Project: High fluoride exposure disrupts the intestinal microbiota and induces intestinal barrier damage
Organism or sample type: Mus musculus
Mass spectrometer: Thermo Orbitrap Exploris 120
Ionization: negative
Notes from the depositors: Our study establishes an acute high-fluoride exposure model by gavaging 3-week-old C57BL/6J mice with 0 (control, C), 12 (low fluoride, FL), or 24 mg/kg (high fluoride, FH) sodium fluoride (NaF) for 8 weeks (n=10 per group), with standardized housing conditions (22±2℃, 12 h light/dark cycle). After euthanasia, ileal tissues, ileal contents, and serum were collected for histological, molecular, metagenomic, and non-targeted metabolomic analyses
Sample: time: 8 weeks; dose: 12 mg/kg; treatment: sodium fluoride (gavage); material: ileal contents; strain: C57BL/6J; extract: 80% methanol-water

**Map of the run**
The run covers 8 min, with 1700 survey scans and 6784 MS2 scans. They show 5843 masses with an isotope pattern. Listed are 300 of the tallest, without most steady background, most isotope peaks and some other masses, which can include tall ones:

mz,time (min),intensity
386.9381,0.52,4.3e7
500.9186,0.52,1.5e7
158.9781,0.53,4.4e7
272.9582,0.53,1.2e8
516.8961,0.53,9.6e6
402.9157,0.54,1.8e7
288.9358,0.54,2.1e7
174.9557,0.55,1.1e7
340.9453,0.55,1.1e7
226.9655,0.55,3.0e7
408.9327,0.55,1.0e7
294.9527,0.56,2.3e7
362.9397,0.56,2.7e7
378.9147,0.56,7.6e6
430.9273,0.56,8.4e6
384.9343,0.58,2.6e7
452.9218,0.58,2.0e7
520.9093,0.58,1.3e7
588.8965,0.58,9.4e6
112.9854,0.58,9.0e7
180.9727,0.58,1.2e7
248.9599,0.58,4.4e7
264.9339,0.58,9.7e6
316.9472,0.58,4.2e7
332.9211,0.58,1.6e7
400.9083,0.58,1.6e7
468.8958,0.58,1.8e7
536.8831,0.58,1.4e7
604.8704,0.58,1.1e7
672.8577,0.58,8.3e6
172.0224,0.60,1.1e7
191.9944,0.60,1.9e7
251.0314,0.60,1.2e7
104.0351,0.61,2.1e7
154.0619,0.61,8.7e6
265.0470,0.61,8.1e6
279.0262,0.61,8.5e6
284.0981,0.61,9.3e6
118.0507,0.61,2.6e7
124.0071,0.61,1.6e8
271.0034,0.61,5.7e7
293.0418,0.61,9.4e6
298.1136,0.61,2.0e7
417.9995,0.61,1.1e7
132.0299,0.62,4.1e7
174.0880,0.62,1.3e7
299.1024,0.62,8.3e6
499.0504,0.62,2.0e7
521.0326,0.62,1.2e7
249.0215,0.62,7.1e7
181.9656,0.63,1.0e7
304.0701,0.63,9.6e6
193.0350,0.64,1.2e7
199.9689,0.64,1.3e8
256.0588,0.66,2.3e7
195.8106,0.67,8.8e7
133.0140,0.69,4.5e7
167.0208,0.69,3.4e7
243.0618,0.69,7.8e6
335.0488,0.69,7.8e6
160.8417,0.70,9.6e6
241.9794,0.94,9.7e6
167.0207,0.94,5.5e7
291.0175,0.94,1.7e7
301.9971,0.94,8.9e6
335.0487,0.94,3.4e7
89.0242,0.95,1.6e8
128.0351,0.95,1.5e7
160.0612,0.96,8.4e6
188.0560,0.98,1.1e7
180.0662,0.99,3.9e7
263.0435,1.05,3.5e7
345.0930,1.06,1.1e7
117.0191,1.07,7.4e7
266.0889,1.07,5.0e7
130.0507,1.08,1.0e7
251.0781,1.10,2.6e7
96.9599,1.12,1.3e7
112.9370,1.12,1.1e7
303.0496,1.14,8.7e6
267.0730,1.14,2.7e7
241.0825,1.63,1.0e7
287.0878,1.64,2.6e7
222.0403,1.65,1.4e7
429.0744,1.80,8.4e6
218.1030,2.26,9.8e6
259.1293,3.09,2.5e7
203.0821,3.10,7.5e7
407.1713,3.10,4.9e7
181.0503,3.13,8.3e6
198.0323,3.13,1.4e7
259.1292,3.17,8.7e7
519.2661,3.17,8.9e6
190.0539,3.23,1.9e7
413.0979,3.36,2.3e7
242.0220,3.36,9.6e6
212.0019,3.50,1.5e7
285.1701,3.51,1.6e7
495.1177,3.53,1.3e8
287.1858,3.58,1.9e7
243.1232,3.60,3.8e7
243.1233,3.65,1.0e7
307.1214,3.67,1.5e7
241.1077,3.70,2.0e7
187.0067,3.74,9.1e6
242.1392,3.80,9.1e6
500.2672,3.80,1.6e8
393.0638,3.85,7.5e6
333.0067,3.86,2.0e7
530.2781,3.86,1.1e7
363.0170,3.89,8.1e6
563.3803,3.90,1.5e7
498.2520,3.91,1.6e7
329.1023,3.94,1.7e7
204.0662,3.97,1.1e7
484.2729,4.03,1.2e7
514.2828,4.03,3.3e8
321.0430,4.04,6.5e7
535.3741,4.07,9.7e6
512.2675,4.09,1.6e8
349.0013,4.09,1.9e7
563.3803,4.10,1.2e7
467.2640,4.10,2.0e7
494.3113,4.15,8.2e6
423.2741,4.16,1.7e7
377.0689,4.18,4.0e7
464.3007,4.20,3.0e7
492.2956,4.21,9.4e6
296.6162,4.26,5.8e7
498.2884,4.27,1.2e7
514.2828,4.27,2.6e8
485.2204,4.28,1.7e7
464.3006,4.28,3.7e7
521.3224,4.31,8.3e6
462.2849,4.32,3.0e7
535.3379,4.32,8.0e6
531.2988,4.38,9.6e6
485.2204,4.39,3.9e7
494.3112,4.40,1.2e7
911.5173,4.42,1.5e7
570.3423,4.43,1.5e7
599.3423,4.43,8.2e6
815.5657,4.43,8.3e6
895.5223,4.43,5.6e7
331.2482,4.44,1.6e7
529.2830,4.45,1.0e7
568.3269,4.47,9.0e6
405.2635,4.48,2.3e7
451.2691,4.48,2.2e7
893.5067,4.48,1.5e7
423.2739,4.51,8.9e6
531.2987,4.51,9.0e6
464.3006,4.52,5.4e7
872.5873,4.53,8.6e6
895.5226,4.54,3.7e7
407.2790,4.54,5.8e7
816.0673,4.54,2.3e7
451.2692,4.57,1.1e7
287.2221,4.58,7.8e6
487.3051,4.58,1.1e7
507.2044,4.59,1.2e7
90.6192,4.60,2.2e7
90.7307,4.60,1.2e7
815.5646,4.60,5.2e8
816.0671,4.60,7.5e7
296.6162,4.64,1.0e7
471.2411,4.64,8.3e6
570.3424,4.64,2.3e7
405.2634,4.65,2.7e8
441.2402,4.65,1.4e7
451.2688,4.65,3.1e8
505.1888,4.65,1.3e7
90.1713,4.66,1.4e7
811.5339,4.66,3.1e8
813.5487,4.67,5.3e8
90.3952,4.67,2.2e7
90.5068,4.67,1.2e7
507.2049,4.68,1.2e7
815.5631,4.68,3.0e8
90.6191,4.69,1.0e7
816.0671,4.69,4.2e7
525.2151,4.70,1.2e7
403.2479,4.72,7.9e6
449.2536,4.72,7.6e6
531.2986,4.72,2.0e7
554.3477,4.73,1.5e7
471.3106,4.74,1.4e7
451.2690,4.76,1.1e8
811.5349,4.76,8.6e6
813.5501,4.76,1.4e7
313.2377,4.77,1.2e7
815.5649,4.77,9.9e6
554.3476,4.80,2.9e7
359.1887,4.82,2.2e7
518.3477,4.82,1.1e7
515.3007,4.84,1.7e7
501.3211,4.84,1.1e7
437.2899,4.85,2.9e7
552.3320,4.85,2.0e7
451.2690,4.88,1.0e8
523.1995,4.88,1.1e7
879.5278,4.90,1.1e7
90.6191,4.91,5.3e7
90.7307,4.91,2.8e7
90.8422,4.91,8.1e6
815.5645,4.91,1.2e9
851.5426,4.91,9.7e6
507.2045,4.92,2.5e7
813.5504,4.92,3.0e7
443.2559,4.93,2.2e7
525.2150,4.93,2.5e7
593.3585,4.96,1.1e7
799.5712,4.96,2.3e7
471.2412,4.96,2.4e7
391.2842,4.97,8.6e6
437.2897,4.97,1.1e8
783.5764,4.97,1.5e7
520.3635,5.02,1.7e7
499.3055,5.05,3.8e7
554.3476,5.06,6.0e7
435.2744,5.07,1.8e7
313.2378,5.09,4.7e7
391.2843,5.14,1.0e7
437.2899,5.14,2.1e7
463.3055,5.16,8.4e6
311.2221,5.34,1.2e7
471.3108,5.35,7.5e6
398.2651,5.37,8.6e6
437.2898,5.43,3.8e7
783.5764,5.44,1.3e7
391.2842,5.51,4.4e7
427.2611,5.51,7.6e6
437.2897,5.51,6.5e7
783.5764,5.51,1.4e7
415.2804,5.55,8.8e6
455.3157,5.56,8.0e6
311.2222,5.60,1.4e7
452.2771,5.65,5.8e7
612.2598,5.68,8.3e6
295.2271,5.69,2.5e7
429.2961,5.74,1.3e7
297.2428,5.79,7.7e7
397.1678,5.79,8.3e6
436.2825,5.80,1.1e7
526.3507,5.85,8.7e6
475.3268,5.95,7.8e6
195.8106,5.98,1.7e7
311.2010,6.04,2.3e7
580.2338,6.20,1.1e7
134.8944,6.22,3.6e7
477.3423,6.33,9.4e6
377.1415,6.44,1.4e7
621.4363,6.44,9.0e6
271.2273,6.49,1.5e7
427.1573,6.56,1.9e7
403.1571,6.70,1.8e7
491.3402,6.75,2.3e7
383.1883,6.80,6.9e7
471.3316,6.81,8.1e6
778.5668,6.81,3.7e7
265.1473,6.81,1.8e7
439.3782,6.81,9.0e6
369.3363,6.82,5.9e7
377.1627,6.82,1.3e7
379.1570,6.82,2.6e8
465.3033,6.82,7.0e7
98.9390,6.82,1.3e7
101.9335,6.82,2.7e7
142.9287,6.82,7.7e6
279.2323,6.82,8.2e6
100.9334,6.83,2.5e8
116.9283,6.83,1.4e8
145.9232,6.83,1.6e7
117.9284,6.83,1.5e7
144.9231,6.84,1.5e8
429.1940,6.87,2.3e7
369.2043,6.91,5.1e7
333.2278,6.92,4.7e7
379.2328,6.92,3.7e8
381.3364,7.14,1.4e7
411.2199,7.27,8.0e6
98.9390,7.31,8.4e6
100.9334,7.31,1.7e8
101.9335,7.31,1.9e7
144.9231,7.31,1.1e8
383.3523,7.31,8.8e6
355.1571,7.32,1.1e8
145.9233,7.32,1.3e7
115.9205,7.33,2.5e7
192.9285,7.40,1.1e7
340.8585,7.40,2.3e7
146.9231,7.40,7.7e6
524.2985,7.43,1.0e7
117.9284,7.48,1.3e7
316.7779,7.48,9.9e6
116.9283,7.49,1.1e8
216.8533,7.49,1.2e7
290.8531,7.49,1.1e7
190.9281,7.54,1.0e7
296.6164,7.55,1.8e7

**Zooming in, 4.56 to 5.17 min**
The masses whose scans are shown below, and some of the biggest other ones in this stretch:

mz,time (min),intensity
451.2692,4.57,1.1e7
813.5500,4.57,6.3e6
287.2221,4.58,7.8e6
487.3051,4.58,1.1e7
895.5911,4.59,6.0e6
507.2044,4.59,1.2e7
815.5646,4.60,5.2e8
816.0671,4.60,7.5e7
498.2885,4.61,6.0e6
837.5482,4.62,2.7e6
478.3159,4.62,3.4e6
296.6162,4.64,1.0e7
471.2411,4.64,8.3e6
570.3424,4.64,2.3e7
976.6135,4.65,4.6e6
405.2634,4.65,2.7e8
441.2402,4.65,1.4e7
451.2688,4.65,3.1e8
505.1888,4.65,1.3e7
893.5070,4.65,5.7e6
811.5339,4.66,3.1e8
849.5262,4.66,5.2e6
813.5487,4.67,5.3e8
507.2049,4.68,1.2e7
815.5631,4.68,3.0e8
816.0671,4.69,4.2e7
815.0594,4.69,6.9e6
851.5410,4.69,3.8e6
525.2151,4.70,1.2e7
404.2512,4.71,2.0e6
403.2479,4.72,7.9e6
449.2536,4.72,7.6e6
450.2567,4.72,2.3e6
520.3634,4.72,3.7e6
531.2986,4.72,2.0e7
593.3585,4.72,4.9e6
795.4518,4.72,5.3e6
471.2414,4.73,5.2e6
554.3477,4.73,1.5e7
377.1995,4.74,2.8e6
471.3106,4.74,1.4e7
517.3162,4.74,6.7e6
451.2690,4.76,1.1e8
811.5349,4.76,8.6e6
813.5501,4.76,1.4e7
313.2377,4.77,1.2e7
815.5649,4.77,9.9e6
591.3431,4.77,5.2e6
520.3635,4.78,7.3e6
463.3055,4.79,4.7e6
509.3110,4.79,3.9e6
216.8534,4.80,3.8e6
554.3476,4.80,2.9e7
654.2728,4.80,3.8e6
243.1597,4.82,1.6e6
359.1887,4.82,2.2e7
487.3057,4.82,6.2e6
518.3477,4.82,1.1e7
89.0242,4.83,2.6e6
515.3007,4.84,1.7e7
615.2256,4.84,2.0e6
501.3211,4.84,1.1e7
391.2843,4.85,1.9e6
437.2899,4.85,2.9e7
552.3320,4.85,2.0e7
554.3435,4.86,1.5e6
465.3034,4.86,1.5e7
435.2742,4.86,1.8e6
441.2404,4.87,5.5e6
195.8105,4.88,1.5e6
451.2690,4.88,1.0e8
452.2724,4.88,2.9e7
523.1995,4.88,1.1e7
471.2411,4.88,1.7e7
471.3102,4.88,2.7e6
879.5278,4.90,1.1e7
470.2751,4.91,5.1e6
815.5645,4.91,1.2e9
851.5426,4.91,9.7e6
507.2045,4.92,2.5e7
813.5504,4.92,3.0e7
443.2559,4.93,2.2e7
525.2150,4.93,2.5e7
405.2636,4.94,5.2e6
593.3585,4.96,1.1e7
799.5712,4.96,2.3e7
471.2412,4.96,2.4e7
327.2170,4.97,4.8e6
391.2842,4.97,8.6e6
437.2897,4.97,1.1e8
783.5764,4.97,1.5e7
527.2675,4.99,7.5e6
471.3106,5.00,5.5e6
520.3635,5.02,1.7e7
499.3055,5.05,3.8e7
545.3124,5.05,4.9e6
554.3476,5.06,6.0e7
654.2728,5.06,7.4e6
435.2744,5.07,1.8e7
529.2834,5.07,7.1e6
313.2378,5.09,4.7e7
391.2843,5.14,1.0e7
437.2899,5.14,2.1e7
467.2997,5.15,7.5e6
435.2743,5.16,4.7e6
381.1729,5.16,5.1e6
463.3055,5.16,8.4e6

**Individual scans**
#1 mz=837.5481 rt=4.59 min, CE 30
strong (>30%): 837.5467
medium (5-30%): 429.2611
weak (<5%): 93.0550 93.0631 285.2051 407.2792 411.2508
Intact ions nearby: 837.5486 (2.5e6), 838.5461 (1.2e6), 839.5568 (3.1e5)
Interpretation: The ion is C48H78NaO10-. This ion alone may not settle the call. Estimated probability 0.96.
Peaks: 93.0550 C3H9O3-; 285.2051 C14H30NaO4-; 407.2792 C24H39O5-; 411.2508 C24H36NaO4-; 429.2611 C24H38NaO5-; 837.5467 C48H78NaO10- (precursor)

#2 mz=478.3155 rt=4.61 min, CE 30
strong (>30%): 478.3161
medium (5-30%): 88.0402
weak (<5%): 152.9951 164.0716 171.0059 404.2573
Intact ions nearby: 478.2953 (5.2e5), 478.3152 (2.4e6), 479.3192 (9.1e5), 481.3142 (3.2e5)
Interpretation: Ion C27H44NO6-, likely [M-H]- of C27H45NO6; structure open. Estimated probability 0.96. Likely class: Steroids and steroid derivatives.
Chance of each structure for C27H45NO6 [M-H]-: Cholylsarcosine, CC(CCC(=O)N(C)CC(=O)O)C1CCC2C3C(O)CC4CC(O)CCC4(C)C3CC(O)C12C: 10%; Ala-CA, CC(NC(=O)CCC(C)C1CCC2C3C(O)CC4CC(O)CCC4(C)C3CC(O)C12C)C(=O)O: 9%; none of these: 81%
Peaks: 88.0402 C3H6NO2-; 164.0716 C9H10NO2-; 478.3161 C27H44NO6- (precursor)

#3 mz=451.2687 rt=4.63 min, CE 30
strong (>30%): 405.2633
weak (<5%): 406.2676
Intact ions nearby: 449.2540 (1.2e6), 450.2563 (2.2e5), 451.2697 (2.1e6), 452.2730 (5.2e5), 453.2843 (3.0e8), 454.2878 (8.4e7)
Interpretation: The ion is C25H39O7-. Estimated probability 1.00. Likely class: Steroids and steroid derivatives.
Peaks: 405.2633 C24H37O5-

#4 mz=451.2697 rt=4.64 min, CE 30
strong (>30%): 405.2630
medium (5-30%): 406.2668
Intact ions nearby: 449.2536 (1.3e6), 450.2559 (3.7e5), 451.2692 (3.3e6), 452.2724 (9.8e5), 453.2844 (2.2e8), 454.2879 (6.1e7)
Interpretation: The ion is C25H39O7-. Estimated probability 1.00.
Peaks: 405.2630 C24H37O5-

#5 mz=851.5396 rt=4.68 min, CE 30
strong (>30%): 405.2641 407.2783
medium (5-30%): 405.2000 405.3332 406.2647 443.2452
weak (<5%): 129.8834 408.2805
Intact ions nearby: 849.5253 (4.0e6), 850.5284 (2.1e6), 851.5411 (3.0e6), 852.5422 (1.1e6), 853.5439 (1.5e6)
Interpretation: The ion is C48H80ClO10-. This ion alone may not settle the call. Estimated probability 0.92.
Peaks: 405.2641 C24H37O5-

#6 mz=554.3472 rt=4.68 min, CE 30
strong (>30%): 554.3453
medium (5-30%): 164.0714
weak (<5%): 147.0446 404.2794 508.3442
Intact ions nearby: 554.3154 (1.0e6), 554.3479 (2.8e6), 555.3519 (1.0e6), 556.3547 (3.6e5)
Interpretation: The ion is C33H48NO6-. Estimated probability 1.00.
Peaks: 147.0446 C9H7O2-; 164.0714 C9H10NO2-; 404.2794 C24H38NO4-; 554.3453 C33H48NO6- (precursor)

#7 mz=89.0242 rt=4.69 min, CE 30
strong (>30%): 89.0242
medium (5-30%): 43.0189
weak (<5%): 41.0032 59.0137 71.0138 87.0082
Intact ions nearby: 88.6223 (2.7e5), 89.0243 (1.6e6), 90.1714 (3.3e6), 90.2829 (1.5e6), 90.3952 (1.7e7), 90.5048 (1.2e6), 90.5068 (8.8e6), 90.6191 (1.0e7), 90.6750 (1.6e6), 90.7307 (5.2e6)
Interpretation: The ion is C3H5O3-. May be an in-source fragment. Estimated probability 1.00.
Peaks: 41.0032 C2HO-; 43.0189 C2H3O-; 59.0137 C2H3O2-; 71.0138 C3H3O2-; 89.0242 C3H5O3- (precursor)

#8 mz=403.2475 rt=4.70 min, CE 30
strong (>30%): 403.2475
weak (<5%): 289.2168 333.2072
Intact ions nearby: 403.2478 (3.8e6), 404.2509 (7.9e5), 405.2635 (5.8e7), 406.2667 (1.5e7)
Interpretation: The ion is C24H35O5-. Estimated probability 0.97.
Chance of each structure for C24H36O5 [M-H]-: 12alpha-hydroxy-3,7-diketocholanic acid, CC(CCC(=O)O)C1CCC2C3C(=O)CC4CC(=O)CCC4(C)C3CC(O)C12C: 13%; none of these: 87%
Peaks: 289.2168 C19H29O2-; 333.2072 C20H29O4-; 403.2475 C24H35O5- (precursor)

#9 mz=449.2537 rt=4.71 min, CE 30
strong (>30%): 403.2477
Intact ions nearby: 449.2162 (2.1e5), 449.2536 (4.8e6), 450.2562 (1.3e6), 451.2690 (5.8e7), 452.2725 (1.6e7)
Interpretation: The ion is C25H37O7-. Estimated probability 0.98. Likely class: Steroids and steroid derivatives.
Peaks: 403.2477 C24H35O5-

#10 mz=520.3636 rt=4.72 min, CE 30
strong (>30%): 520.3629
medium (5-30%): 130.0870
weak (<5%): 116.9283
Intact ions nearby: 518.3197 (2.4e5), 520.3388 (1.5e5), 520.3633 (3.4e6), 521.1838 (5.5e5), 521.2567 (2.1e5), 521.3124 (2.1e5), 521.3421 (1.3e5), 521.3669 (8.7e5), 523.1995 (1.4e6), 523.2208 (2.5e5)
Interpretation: Best ion formula, uncertain: C30H50NO6-. Estimated probability 0.54.
Chance of each structure for C30H51NO6 [M-H]-: Leucocholic acid, CC(C)CC(NC(=O)CCC(C)C1CCC2C3C(O)CC4CC(O)CCC4(C)C3CC(O)C12C)C(=O)O: 13%; CC(CCC(=O)NCCCCCC(=O)O)C1CCC2C3C(O)CC4CC(O)CCC4(C)C3CC(O)C12C: 9%; CCC(C)C(NC(=O)CCC(C)C1CCC2C3CC(O)C4CC(O)CCC4(C)C3CC(O)C12C)C(=O)O: 5%; Ile-CA, CCC(C)C(NC(=O)CCC(C)C1CCC2C3C(O)CC4CC(O)CCC4(C)C3CC(O)C12C)C(=O)O: 5%; none of these: 68%
Peaks: 130.0870 C6H12NO2-; 520.3629 C30H50NO6- (precursor)

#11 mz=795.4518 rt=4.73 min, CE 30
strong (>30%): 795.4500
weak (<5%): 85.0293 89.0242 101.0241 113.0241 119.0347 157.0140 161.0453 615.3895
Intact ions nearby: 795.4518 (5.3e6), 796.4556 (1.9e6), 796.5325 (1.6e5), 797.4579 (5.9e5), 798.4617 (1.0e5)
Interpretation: Ion C42H67O14-, likely [M-H]- of C42H68O14; structure open. Estimated probability 0.99. Likely class: Prenol lipids.
Peaks: 85.0293 C4H5O2-; 89.0242 C3H5O3-; 101.0241 C4H5O3-; 113.0241 C5H5O3-; 119.0347 C4H7O4-; 157.0140 C6H5O5-; 161.0453 C6H9O5-; 615.3895 C36H55O8-; 795.4500 C42H67O14- (precursor)

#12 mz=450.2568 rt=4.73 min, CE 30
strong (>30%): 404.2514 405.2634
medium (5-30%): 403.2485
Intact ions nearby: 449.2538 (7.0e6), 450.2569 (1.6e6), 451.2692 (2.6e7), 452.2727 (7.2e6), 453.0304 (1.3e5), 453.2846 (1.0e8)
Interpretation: The ion is C25H37O7-. Estimated probability 0.96. Likely class: Steroids and steroid derivatives. What was isolated is the M+1 isotope of that ion.

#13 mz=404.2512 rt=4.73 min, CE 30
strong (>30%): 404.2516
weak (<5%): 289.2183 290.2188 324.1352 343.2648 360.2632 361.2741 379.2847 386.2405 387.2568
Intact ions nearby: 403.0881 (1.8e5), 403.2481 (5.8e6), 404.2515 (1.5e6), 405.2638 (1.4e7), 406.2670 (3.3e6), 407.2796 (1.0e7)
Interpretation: The ion is C24H35O5-. What was isolated is the M+1 isotope of that ion.

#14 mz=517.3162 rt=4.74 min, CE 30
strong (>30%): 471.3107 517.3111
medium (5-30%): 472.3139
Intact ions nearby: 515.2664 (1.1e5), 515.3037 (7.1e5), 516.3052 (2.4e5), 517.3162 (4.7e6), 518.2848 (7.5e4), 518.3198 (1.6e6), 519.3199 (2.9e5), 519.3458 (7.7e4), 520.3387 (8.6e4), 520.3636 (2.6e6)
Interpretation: Best ion formula, uncertain: C30H45O7-. Estimated probability 0.78.
Peaks: 471.3107 C29H43O5-; 517.3111 C30H45O7- (precursor)

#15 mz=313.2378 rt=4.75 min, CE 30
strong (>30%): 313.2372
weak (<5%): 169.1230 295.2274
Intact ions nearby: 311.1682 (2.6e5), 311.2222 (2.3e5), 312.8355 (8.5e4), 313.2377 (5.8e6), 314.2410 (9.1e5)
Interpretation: The ion is C18H33O4-. May be an in-source fragment. Estimated probability 0.97.
Peaks: 169.1230 C10H17O2-; 295.2274 C18H31O3-; 313.2372 C18H33O4- (precursor)

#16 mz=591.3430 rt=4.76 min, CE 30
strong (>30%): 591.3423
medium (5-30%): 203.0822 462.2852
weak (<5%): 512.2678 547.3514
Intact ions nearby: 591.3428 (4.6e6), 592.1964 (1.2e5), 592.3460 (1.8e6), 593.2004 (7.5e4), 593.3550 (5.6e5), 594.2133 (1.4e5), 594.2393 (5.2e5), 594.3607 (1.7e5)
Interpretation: Ion C35H47N2O6-, likely [M-H]- of C35H48N2O6; structure open. Estimated probability 0.99. Likely class: Steroids and steroid derivatives.
Chance of each structure for C35H48N2O6 [M-H]-: CC(CCC(=O)NC(Cc1c[nH]c2ccccc12)C(=O)O)C1CCC2C3C(O)CC4CC(O)CCC4(C)C3CC(=O)C12C (in silico): 10%; CC(CCC(=O)NC(Cc1c[nH]c2ccccc12)C(=O)O)C1CCC2C3C(=O)C(O)C4CC(O)CCC4(C)C3CCC12C (in silico): 3%; none of these: 87%
Peaks: 203.0822 C11H11N2O2-; 462.2852 C26H40NO6-; 547.3514 C34H47N2O4-; 591.3423 C35H47N2O6- (precursor)

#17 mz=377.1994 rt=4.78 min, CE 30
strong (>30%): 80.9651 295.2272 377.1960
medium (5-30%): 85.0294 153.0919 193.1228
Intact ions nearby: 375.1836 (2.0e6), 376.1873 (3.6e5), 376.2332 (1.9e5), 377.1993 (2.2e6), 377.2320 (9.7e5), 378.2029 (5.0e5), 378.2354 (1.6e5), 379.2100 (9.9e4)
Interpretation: The ion is C18H33O6S-. Estimated probability 0.99.
Peaks: 80.9651 HO3S-; 85.0294 C4H5O2-; 153.0919 C9H13O2-; 193.1228 C12H17O2-; 295.2272 C18H31O3-; 377.1960 C18H33O6S- (precursor)

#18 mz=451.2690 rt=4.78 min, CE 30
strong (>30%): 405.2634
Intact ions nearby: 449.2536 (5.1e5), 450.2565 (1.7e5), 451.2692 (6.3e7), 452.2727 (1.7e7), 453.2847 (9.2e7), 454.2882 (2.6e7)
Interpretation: The ion is C25H39O7-. Estimated probability 1.00.
Peaks: 405.2634 C24H37O5-

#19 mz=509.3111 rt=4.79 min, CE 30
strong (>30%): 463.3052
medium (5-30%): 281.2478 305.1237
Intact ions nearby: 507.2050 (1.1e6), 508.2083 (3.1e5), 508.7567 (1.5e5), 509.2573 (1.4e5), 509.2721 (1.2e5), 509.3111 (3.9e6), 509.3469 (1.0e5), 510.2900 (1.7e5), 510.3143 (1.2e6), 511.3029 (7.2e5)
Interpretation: The ion is C28H45O8-. Estimated probability 0.99. Likely class: Steroids and steroid derivatives.
Peaks: 281.2478 C18H33O2-; 305.1237 C13H21O8-; 463.3052 C27H43O6-

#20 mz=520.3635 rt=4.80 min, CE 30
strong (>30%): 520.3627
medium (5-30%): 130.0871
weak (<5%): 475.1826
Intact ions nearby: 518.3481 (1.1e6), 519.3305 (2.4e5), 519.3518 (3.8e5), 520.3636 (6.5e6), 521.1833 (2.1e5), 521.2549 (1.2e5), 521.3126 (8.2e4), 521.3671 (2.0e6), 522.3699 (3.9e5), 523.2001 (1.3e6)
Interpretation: Ion C30H50NO6-, likely [M-H]- of C30H51NO6; structure open. This scan alone may not settle the call. Estimated probability 0.91.
Chance of each structure for C30H51NO6 [M-H]-: Leucocholic acid, CC(C)CC(NC(=O)CCC(C)C1CCC2C3C(O)CC4CC(O)CCC4(C)C3CC(O)C12C)C(=O)O: 16%; CC(C)CC(NC(=O)CCC(C)C1CCC2C3C(O)C(O)C4CC(O)CCC4(C)C3CCC12C)C(=O)O (in silico): 4%; CC(CCC(=O)NCCCCCC(=O)O)C1CCC2C3C(O)CC4CC(O)CCC4(C)C3CC(O)C12C: 3%; Ile-CA, CCC(C)C(NC(=O)CCC(C)C1CCC2C3C(O)CC4CC(O)CCC4(C)C3CC(O)C12C)C(=O)O: 3%; none of these: 74%
Peaks: 130.0871 C6H12NO2-; 520.3627 C30H50NO6- (precursor)

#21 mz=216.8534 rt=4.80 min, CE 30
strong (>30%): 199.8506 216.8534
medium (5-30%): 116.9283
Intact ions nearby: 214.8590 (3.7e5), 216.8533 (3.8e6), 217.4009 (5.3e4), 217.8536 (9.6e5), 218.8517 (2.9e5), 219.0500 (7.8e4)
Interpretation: Reads as inorganic or metal-containing ion. Estimated probability 0.80.

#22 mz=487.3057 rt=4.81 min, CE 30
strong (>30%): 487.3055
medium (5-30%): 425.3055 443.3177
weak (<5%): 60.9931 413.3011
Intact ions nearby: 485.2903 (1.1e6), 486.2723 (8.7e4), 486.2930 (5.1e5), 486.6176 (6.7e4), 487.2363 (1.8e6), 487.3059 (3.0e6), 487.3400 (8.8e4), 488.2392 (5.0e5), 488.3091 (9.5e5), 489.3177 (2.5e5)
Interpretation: Ion C29H43O6-, likely [M-H]- of C29H44O6; structure open. Estimated probability 0.98.
Peaks: 60.9931 CHO3-; 425.3055 C28H41O3-; 487.3055 C29H43O6- (precursor)

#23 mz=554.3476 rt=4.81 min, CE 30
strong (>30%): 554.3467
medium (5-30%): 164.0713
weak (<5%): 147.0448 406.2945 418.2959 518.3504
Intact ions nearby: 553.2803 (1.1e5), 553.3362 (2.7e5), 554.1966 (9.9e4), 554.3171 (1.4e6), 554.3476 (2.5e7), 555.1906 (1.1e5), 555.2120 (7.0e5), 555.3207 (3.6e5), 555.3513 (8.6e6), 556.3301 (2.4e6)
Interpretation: The ion is C33H48NO6-. Estimated probability 1.00. Likely class: Steroids and steroid derivatives.
Peaks: 147.0448 C9H7O2-; 164.0713 C9H10NO2-; 406.2945 C24H40NO4-; 418.2959 C25H40NO4-; 554.3467 C33H48NO6- (precursor)

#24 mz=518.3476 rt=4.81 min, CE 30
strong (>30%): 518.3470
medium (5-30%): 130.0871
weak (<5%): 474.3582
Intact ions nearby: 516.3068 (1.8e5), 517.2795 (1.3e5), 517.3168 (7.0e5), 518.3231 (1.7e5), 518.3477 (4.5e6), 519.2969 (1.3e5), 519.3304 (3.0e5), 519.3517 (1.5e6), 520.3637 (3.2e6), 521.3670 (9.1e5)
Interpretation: Ion C30H48NO6-, likely [M-H]- of C30H49NO6; structure open. Estimated probability 0.98. Likely class: Steroids and steroid derivatives.
Peaks: 130.0871 C6H12NO2-; 474.3582 C29H48NO4-; 518.3470 C30H48NO6- (precursor)

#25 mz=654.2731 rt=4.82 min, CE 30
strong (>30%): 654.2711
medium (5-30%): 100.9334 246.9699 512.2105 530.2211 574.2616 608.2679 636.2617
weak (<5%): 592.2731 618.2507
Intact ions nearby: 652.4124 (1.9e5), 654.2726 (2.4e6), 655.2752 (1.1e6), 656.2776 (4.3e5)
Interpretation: Losses from the precursor: H2O to 636.2617, 2 H2O to 618.2507, CH2O2 to 608.2679. No confident formula. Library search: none.

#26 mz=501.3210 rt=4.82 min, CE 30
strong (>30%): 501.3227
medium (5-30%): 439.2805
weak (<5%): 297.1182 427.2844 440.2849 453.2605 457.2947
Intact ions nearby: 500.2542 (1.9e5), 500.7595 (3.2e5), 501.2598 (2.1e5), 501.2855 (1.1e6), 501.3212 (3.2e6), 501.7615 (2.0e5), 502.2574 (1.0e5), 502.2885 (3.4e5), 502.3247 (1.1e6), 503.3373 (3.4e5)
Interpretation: Best ion formula, uncertain: C30H45O6-. This scan alone may not settle the call.

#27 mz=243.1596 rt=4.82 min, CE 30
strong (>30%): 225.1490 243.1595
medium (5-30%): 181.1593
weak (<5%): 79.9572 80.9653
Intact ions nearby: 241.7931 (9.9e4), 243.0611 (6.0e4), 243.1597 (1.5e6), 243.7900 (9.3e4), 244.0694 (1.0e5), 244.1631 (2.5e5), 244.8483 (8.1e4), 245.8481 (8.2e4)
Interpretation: The ion is C13H23O4-. Estimated probability 1.00. Likely class: Fatty Acyls.
Peaks: 181.1593 C12H21O-; 225.1490 C13H21O3-; 243.1595 C13H23O4- (precursor)

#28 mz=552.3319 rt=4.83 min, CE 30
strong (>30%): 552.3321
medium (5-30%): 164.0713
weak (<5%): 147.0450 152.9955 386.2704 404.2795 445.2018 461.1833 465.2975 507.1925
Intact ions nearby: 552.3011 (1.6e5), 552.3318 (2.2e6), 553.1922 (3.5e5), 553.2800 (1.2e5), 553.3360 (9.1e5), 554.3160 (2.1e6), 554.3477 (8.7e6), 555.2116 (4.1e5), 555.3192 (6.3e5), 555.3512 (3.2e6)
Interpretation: Best ion formula, uncertain: C33H46NO6-. This ion alone may not settle the call. Estimated probability 0.52.
Peaks: 147.0450 C9H7O2-; 164.0713 C9H10NO2-; 386.2704 C24H36NO3-; 404.2795 C24H38NO4-; 552.3321 C33H46NO6- (precursor)

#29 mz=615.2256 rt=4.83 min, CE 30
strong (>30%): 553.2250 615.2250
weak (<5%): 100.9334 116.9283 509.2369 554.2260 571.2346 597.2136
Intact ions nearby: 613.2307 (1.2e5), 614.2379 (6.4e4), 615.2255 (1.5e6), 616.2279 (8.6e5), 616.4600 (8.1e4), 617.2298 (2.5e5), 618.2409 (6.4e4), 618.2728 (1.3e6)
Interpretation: Ion C31H34F3N4O4S-; neutral C31H35F3N4O4S, RDBE 15; structure open.
Peaks: 553.2250 C30H32F3N4OS-; 571.2346 C30H34F3N4O2S-; 597.2136 C31H32F3N4O3S-; 615.2250 C31H34F3N4O4S- (precursor)

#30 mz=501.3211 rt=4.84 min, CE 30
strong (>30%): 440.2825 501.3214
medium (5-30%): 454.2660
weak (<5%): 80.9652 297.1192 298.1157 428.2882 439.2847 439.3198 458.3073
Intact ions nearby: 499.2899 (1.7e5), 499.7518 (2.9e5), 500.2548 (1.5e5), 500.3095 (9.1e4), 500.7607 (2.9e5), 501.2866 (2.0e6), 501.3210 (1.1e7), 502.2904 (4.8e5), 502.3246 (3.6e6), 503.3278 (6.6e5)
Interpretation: Best ion formula, uncertain: C30H45O6-. This scan alone may not settle the call.

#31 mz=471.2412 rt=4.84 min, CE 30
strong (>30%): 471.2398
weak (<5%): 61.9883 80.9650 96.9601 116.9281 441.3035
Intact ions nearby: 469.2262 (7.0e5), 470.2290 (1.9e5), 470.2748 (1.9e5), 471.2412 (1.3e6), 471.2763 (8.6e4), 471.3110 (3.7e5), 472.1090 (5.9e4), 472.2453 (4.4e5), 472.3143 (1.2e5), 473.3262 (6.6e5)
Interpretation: The ion is C24H39O7S-. This scan alone may not settle the call.

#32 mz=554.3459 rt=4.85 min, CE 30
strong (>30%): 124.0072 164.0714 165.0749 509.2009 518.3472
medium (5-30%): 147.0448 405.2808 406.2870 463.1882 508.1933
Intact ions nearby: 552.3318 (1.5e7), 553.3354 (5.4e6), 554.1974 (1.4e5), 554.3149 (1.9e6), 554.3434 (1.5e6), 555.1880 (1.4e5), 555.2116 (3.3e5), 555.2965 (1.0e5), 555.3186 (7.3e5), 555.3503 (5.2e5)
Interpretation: The ion is C33H48NO6-. This scan alone may not settle the call. The spectrum may be mixed.

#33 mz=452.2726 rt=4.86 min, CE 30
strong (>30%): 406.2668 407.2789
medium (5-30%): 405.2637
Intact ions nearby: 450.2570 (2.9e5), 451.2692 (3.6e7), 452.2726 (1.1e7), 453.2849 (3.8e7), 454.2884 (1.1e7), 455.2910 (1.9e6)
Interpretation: The ion is C25H39O7-. What was isolated is the M+1 isotope of that ion.

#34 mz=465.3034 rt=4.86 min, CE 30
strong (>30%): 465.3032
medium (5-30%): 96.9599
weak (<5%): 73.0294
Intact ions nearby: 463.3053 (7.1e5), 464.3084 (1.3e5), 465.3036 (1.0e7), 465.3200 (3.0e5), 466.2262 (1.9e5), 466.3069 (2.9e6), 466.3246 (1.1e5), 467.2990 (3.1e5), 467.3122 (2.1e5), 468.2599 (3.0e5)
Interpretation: Likely cholesterol sulfate, CC(C)CCCC(C)C1CCC2C3CC=C4CC(OS(=O)(=O)O)CCC4(C)C3CCC12C or a close isomer (C27H46O4S, [M-H]-). Estimated probability 0.83. Likely class: Steroids and steroid derivatives.
Chance of each structure for C27H46O4S [M-H]-: cholesterol sulfate, CC(C)CCCC(C)C1CCC2C3CC=C4CC(OS(=O)(=O)O)CCC4(C)C3CCC12C: 42%; CC(CCC(C)(C)C)C1CCC2C3CC=C4CC(OS(=O)(=O)O)CCC4(C)C3CCC12C: 4%; CC(C)CCCC(C)C1CC2C3CC=C4CC(OS(=O)(=O)O)CCC4(C)C3CCC2(C)C1: 3%; CC(C)CCCC(C)C1CCC2C3CC=C4CCCC(OS(=O)(=O)O)C4(C)C3CCC12C: 3%; none of these: 48%
Peaks: 73.0294 C3H5O2-; 96.9599 HO4S-; 465.3032 C27H45O4S- (precursor)

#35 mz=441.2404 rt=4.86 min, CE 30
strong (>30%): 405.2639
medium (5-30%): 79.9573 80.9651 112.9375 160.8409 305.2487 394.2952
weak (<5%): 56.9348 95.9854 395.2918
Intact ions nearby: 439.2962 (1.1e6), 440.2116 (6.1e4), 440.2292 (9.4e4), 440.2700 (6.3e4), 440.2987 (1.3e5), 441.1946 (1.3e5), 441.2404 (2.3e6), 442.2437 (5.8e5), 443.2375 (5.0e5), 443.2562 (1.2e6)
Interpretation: Ion C24H38ClO5-, likely [M+Cl]- of C24H38O5; structure open. Estimated probability 0.82.
Chance of each structure for C24H38O5 [M+Cl]-: 3-Dehydrocholic acid, CC(CCC(=O)O)C1CCC2C3C(O)CC4CC(=O)CCC4(C)C3CC(O)C12C: 20%; none of these: 80%
Peaks: 305.2487 C20H33O2-; 405.2639 C24H37O5-

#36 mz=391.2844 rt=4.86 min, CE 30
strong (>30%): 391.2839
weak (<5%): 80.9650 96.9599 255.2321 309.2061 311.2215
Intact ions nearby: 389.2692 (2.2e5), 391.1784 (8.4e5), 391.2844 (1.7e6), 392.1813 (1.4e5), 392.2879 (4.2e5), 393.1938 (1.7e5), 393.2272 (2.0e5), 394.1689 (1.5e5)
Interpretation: The ion is C24H39O4-. This scan alone may not settle the call.

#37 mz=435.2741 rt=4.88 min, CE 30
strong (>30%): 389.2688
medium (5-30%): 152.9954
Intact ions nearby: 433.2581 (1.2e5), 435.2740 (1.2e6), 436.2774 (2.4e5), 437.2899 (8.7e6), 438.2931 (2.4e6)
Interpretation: The ion is C25H39O6-. Estimated probability 0.96. Likely class: Steroids and steroid derivatives. This scan alone may not settle the call.
Peaks: 389.2688 C24H37O4-

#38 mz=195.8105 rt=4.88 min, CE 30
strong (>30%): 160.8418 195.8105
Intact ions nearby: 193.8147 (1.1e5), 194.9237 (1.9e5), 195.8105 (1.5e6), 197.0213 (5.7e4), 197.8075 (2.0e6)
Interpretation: Reads as inorganic or metal-containing ion. This scan alone may not settle the call. Estimated probability 0.77.

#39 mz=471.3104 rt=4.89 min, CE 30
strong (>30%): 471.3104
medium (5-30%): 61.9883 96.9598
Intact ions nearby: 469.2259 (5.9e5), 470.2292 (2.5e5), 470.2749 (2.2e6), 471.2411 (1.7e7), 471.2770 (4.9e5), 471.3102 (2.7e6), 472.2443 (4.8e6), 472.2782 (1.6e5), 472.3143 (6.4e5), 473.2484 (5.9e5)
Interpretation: Best ion formula, uncertain: C29H43O5-. This scan alone may not settle the call. The spectrum may be mixed.

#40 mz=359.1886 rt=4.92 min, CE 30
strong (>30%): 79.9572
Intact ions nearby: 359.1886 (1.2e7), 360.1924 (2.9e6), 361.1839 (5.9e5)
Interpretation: Best ion formula, uncertain: C18H31O5S-. Estimated probability 0.54.
Chance of each structure for C18H32O5S [M-H]-: 12-sulfooctadeca-9,12-dienoic acid, CCCCCC=C(CC=CCCCCCCCC(=O)O)S(=O)(=O)O: 41%; none of these: 59%

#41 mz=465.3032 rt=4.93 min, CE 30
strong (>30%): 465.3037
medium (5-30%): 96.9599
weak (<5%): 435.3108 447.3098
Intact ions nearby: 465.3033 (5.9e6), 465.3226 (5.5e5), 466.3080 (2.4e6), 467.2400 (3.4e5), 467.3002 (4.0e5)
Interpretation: [M-H]- of C27H46O4S; a weak lead is cholesterol sulfate, CC(C)CCCC(C)C1CCC2C3CC=C4CC(OS(=O)(=O)O)CCC4(C)C3CCC12C or something close to it. Estimated probability 0.52. Likely class: Steroids and steroid derivatives.
Chance of each structure for C27H46O4S [M-H]-: cholesterol sulfate, CC(C)CCCC(C)C1CCC2C3CC=C4CC(OS(=O)(=O)O)CCC4(C)C3CCC12C: 38%; CC(C)CCCC(C)C1CCC2C3CC=C4C(OS(=O)(=O)O)CCCC4(C)C3CCC12C: 13%; CC(CCC(C)(C)C)C1CCC2C3CC=C4CC(OS(=O)(=O)O)CCC4(C)C3CCC12C: 9%; CC(C)CCCC(C)C1CC2C3CC=C4CC(OS(=O)(=O)O)CCC4(C)C3CCC2(C)C1: 6%; CC(C)CCCC(C)C1CCC2C3CC=C4CCCC(OS(=O)(=O)O)C4(C)C3CCC12C: 3%; none of these: 31%
Peaks: 96.9599 HO4S-; 465.3037 C27H45O4S- (precursor)

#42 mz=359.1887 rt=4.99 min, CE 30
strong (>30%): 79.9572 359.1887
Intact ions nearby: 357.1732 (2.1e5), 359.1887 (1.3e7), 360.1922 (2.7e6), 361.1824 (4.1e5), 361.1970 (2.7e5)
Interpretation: Best ion formula, uncertain: C18H31O5S-. Estimated probability 0.67.
Chance of each structure for C18H32O5S [M-H]-: 12-sulfooctadeca-9,12-dienoic acid, CCCCCC=C(CC=CCCCCCCCC(=O)O)S(=O)(=O)O: 18%; 2-sulfooctadeca-9,12-dienoic acid, CCCCCC=CCC=CCCCCCCC(C(=O)O)S(=O)(=O)O: 5%; none of these: 77%

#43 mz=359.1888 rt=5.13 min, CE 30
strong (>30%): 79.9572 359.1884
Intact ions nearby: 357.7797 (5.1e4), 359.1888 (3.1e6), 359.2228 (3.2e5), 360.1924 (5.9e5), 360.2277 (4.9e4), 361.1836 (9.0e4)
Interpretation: Ion C18H31O5S-, likely [M-H]- of C18H32O5S; structure open. Estimated probability 0.87. Likely class: Fatty Acyls.
Chance of each structure for C18H32O5S [M-H]-: 12-sulfooctadeca-9,12-dienoic acid, CCCCCC=C(CC=CCCCCCCCC(=O)O)S(=O)(=O)O: 17%; CCCCCC=CC=CC(CCCCCCCC(=O)O)S(=O)(=O)O (in silico): 9%; 2-sulfooctadeca-9,12-dienoic acid, CCCCCC=CCC=CCCCCCCC(C(=O)O)S(=O)(=O)O: 3%; CCCCCC=CC(C=CCCCCCCCC(=O)O)S(=O)(=O)O (in silico): 3%; none of these: 68%

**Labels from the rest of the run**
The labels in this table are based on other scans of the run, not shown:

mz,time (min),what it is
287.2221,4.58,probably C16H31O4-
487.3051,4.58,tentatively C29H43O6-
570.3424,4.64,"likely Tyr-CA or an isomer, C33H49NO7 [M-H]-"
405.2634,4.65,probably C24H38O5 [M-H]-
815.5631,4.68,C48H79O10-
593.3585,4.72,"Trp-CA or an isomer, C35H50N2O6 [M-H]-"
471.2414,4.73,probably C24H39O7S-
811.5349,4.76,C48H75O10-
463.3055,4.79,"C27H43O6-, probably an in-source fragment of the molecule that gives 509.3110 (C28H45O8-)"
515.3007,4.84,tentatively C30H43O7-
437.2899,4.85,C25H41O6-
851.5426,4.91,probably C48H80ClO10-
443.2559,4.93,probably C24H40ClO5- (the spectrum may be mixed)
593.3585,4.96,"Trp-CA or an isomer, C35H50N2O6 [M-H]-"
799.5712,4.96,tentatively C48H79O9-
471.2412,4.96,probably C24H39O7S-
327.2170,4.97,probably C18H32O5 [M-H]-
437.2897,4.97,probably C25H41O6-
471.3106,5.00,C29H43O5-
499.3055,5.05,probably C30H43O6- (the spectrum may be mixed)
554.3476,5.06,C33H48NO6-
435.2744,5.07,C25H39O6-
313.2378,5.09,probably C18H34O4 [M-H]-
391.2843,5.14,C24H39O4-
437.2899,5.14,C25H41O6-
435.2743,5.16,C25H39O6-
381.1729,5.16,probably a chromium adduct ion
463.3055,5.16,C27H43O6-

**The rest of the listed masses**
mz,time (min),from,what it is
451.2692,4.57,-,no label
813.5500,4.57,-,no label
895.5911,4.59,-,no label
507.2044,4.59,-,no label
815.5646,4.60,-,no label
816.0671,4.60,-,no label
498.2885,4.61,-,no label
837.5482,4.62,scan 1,probably C48H78NaO10-
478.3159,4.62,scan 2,probably C27H45NO6 [M-H]-
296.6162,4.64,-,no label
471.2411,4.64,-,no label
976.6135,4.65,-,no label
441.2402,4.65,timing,probably [M+Cl]- of the molecule that gives 405.2634 (C24H38O5)
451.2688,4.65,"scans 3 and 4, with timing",probably [M+HCOO]- of the molecule that gives 405.2634 (C24H38O5)
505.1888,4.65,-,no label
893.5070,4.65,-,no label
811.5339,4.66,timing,probably [2M-H]- of the molecule that gives 405.2634 (C24H38O5)
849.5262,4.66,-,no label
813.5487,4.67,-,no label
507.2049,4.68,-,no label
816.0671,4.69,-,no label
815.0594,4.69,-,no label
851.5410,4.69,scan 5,probably C48H80ClO10-
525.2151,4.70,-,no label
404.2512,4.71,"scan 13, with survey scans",probably an isotope peak of 403.2479
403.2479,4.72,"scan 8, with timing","C24H35O5-, probably an in-source fragment of the molecule that gives 449.2536 (C25H37O7-)"
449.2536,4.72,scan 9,C25H37O7-
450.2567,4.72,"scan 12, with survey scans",probably an isotope peak of 449.2536
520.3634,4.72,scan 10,tentatively C30H50NO6-
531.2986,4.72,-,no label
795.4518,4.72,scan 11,probably C42H68O14 [M-H]-
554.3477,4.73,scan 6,C33H48NO6-
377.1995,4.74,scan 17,C18H33O6S-
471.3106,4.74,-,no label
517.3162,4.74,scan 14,tentatively C30H45O7-
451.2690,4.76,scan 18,C25H39O7-
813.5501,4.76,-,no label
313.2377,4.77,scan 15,probably C18H33O4-
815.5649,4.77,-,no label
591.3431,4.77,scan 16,probably C35H48N2O6 [M-H]-
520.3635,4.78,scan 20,probably C30H51NO6 [M-H]-
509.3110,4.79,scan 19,C28H45O8-
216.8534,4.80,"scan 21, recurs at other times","probably an inorganic or metal-containing ion (perhaps background, or a peak's tail)"
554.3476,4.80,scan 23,C33H48NO6-
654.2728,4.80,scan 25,no label
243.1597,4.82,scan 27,C13H23O4-
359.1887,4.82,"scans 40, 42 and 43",probably C18H32O5S [M-H]-
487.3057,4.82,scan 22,probably C29H44O6 [M-H]-
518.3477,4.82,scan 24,probably C30H49NO6 [M-H]-
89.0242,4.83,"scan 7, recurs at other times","C3H5O3- (perhaps background, or a peak's tail)"
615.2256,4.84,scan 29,C31H34F3N4O4S-
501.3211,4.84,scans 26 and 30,tentatively C30H45O6-
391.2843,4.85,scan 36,probably C24H39O4-
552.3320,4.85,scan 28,tentatively C33H46NO6-
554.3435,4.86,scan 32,probably C33H48NO6- (the spectrum may be mixed)
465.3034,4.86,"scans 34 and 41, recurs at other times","likely cholesterol sulfate or an isomer, C27H46O4S [M-H]- (perhaps background, or a peak's tail)"
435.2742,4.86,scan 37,probably C25H39O6-
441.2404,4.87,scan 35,probably C24H38O5 [M+Cl]-
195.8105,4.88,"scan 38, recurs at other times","probably an inorganic or metal-containing ion (perhaps background, or a peak's tail)"
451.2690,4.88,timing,probably [M+HCOO]- of the molecule that gives 441.2404 (C24H38O5)
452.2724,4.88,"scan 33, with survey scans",probably an isotope peak of 451.2690
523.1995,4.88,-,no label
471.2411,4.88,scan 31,probably C24H39O7S-
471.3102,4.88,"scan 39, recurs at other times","tentatively C29H43O5- (the spectrum may be mixed) (perhaps background, or a peak's tail)"
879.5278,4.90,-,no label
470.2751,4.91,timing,probably [M+NO3]- of the molecule that gives 443.2559 (C24H40O5)
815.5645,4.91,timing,probably [2M-H]- of the molecule that gives 443.2559 (C24H40O5)
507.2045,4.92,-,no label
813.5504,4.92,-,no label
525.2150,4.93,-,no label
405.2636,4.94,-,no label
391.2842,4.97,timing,probably [M-H]- of the molecule that gives 437.2897 (C24H40O4)
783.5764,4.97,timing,probably [2M-H]- of the molecule that gives 437.2897 (C24H40O4)
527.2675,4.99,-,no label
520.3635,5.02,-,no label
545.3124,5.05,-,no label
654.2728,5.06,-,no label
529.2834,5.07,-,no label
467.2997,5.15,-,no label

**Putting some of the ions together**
- At 4.65 min, 4 masses probably come from one molecule, C24H38O5: 405.2634 [M-H]-, 451.2688 [M+HCOO]-, 441.2402 [M+Cl]- and 811.5339 [2M-H]-.
- At 4.87 min, 2 masses probably come from one molecule, C24H38O5: 441.2404 [M+Cl]- and 451.2690 [M+HCOO]-.
- At 4.93 min, 3 masses probably come from one molecule, C24H40O5: 443.2559 [M+Cl]-, 470.2751 [M+NO3]- and 815.5645 [2M-H]-.
- At 4.97 min, 3 masses probably come from one molecule, C24H40O4: 437.2897 [M+HCOO]-, 391.2842 [M-H]- and 783.5764 [2M-H]-.